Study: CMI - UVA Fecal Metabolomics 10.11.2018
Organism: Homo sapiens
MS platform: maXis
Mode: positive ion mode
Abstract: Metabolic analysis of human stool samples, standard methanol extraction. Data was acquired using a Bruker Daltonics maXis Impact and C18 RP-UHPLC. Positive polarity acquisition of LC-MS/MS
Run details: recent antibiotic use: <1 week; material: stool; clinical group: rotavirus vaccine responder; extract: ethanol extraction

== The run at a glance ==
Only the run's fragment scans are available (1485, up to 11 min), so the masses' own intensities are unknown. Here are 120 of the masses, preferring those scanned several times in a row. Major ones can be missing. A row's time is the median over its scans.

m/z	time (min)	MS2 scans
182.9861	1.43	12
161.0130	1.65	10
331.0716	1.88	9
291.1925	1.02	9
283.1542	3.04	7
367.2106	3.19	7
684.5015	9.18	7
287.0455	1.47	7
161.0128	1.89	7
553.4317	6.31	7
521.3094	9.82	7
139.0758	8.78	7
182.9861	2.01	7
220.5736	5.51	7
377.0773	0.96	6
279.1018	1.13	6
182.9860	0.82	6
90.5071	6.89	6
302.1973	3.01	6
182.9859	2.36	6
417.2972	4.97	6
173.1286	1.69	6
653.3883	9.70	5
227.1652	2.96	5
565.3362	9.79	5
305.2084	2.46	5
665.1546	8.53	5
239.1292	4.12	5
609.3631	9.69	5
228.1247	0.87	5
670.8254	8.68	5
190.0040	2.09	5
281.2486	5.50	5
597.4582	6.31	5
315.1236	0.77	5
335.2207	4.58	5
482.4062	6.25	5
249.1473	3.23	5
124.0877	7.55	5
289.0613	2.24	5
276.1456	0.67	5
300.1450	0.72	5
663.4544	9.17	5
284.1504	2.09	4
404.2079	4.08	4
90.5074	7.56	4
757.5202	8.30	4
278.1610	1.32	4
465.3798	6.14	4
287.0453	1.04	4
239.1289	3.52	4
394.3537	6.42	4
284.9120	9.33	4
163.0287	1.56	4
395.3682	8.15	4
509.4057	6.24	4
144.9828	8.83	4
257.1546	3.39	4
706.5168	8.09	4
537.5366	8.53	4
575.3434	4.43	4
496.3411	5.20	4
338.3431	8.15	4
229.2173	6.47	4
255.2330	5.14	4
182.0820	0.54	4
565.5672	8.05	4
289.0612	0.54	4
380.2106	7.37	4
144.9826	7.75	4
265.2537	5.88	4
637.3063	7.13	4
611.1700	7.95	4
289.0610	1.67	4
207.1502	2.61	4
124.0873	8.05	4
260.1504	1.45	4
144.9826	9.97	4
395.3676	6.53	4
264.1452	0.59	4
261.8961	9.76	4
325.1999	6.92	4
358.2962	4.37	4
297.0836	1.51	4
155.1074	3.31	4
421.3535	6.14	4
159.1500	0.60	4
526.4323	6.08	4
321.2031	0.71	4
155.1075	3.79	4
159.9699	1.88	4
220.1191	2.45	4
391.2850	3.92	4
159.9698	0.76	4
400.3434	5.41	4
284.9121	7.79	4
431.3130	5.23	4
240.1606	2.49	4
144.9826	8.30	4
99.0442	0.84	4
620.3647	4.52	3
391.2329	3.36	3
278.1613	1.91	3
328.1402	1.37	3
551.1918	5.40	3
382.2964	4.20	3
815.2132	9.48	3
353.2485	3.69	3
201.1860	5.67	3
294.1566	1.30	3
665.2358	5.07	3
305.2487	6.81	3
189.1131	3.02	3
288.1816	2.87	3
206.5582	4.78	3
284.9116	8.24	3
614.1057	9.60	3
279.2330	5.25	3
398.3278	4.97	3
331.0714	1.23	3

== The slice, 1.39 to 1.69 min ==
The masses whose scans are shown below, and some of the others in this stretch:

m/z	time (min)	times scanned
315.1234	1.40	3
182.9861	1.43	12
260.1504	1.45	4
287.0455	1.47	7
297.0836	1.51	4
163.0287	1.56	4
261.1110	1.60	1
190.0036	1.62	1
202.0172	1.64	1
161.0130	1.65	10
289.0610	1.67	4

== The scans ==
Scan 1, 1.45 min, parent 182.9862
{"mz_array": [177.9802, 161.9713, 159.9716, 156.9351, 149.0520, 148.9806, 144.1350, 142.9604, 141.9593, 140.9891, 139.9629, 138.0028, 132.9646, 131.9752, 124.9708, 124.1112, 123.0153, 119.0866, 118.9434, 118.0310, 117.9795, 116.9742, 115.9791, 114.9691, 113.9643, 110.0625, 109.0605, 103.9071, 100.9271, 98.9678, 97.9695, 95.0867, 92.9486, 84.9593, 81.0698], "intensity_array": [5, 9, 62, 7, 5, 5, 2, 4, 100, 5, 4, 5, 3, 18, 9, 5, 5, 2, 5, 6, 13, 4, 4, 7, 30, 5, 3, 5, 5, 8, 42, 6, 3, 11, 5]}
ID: Reads as inorganic or metal-containing ion.

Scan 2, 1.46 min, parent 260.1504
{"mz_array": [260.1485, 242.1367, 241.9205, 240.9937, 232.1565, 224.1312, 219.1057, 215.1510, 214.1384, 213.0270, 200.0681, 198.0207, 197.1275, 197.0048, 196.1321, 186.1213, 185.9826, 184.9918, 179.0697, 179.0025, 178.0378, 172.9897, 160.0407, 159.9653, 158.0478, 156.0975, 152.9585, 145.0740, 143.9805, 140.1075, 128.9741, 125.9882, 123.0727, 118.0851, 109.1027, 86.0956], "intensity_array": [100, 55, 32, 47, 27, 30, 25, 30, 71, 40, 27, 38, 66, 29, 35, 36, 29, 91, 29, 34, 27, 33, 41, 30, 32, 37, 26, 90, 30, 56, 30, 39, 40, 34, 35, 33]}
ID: Tentative composition C12H22NO5+. Some main peaks are unassigned, so the spectrum may be mixed.

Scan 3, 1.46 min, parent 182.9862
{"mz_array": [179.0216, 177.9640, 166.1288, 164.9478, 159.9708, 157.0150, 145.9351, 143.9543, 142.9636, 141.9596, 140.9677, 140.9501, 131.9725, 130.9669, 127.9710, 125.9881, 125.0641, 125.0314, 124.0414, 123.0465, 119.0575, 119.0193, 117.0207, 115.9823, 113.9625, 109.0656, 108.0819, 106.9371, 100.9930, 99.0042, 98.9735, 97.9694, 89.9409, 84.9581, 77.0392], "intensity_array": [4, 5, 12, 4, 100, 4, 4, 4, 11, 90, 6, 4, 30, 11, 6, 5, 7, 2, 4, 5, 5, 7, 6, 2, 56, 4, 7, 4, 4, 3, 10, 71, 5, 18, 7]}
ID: Reads as inorganic or metal-containing ion.

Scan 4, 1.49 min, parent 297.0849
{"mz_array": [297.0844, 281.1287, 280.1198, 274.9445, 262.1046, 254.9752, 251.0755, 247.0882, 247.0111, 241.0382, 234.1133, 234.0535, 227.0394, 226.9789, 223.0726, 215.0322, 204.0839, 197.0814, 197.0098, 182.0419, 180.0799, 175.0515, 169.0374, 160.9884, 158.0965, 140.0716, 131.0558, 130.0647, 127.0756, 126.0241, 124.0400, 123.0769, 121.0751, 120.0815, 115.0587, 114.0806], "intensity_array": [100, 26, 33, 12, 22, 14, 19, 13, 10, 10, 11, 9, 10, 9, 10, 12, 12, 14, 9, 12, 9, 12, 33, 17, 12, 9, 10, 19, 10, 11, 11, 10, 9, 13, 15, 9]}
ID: Low-mass fragments fit 158.0965 C11H12N+, 140.0716 C7H10NO2+, 127.0756 C7H11O2+, 124.0400 C6H6NO2+, 120.0815 C8H10N+. Possible markers: 120.0815 (phenylalanine immonium). No confident formula. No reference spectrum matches.

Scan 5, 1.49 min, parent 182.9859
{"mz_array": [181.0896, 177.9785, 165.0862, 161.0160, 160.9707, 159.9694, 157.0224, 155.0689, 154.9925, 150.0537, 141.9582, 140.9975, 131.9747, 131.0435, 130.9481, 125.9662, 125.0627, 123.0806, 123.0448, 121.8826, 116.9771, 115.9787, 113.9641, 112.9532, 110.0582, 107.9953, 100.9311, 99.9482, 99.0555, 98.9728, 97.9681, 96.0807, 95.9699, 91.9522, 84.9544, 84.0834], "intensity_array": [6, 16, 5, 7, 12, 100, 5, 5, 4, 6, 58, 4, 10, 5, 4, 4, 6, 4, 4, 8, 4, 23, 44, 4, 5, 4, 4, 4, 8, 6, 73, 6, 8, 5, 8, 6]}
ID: Reads as inorganic or metal-containing ion.

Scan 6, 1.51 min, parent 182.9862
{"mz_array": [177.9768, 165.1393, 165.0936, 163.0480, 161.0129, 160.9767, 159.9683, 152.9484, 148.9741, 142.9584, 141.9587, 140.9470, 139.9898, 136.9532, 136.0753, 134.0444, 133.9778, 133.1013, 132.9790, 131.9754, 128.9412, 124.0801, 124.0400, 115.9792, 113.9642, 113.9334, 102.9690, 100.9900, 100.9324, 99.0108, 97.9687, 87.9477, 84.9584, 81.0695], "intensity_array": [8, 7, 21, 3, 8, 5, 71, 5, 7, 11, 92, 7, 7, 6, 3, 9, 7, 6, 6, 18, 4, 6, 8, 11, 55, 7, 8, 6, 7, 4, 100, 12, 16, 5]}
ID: Reads as inorganic or metal-containing ion.

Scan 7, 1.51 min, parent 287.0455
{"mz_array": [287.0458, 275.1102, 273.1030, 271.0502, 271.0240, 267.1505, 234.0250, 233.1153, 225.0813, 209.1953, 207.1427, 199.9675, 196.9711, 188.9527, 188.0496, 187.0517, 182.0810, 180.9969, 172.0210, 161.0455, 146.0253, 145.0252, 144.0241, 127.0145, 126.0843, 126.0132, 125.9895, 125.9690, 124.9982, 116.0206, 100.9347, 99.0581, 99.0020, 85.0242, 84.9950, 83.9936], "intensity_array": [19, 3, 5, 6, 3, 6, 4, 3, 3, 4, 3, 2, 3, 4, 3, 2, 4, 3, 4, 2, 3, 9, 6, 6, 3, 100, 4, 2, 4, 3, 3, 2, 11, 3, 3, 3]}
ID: Tentative composition C9H11N4O5S+.
Peak formulas, by exact mass: 287.0458 C9H11N4O5S+ (precursor); 145.0252 C4H5N2O4+; 126.0132 C4H4N3S+; 99.0020 C3H3N2S+

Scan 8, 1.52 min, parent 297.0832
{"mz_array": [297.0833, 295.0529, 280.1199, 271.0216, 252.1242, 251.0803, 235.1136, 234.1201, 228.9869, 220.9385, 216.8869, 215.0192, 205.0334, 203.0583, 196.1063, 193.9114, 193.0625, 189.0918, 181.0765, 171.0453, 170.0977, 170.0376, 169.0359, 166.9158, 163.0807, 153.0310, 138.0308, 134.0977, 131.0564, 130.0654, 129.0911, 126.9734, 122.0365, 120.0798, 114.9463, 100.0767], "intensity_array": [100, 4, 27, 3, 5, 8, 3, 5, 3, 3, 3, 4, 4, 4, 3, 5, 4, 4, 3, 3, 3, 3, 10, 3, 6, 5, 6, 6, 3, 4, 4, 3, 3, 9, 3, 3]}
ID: Low-mass fragments fit 170.0977 C12H12N+, 130.0654 C9H8N+, 129.0911 C7H13O2+. No confident formula. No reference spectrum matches.

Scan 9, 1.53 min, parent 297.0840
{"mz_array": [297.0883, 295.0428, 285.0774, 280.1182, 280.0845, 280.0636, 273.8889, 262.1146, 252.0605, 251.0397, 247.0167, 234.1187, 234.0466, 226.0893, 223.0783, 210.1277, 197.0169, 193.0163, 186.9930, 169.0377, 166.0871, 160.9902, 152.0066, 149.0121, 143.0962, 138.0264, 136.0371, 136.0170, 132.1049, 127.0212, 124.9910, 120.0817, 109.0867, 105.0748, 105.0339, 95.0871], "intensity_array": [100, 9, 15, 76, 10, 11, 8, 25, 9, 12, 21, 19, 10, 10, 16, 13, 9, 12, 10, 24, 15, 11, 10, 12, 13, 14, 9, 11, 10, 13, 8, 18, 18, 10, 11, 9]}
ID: Low-mass fragments fit 166.0871 C9H12NO2+, 120.0817 C8H10N+. Possible markers: 120.0817 (phenylalanine immonium). No confident formula. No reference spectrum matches.

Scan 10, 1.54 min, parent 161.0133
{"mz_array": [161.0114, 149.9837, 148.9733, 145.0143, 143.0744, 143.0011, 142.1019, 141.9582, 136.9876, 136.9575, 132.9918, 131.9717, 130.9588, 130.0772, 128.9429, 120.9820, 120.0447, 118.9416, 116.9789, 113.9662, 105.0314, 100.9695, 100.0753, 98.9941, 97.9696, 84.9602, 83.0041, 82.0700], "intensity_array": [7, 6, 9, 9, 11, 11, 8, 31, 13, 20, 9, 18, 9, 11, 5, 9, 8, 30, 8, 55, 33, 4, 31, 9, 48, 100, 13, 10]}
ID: Reads as inorganic or metal-containing ion.

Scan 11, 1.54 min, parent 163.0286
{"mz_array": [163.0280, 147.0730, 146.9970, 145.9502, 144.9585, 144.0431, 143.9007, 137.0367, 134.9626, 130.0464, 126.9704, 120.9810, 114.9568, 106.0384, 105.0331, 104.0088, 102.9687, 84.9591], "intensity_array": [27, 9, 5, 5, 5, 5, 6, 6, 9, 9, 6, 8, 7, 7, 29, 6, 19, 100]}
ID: Reads as inorganic or metal-containing ion.

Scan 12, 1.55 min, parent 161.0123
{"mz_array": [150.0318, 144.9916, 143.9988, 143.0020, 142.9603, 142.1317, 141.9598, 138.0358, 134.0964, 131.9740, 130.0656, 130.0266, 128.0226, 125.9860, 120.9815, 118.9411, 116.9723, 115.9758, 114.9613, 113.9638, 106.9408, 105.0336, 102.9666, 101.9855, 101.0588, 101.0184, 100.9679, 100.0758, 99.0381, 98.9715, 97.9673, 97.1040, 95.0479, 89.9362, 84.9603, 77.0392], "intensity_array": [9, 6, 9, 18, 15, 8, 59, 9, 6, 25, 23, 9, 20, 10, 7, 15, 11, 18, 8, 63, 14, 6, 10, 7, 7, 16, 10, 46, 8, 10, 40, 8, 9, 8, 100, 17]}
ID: Reads as inorganic or metal-containing ion. A better scan would help confirm this.

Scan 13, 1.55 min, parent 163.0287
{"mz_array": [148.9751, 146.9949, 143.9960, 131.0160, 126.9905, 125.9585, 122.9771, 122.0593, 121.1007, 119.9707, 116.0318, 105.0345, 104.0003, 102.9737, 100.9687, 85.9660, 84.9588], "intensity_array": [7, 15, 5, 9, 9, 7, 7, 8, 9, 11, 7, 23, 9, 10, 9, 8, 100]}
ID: Reads as inorganic or metal-containing ion. A better scan would help confirm this.

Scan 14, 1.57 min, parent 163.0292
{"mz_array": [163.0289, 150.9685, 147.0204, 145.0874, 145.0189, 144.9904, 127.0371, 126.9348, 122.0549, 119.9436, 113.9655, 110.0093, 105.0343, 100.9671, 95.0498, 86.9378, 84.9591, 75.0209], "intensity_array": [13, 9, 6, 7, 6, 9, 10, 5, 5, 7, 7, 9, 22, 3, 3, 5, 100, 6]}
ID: Reads as inorganic or metal-containing ion. A better scan would help confirm this.

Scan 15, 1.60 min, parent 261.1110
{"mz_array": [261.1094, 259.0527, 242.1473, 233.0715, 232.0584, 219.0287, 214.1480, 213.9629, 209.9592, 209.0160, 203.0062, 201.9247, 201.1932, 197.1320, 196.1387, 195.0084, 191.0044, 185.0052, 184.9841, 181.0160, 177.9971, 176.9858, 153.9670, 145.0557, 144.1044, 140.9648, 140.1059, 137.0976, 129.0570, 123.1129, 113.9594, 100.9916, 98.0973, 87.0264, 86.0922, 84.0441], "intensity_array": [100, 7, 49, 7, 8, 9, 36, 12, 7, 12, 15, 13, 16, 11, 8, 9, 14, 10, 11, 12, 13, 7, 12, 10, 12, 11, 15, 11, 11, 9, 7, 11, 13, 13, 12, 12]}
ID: Tentative composition C13H18NaO4+. This ion alone may not settle the call. Some main peaks are unassigned, so the spectrum may be mixed.

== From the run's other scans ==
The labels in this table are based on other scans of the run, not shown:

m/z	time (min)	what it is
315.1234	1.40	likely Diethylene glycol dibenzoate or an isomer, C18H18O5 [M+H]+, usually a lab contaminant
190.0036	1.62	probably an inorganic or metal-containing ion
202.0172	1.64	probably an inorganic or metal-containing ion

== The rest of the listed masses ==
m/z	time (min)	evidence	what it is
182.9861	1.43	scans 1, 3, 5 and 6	probably an inorganic or metal-containing ion
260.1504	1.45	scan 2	tentatively C12H22NO5+ (the spectrum may be mixed)
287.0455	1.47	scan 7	tentatively C9H11N4O5S+
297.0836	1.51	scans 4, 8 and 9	unknown
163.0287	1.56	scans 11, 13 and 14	probably an inorganic or metal-containing ion
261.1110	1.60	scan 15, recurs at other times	tentatively C13H18NaO4+ (the spectrum may be mixed) (perhaps background, or a peak's tail)
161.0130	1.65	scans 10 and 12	probably an inorganic or metal-containing ion
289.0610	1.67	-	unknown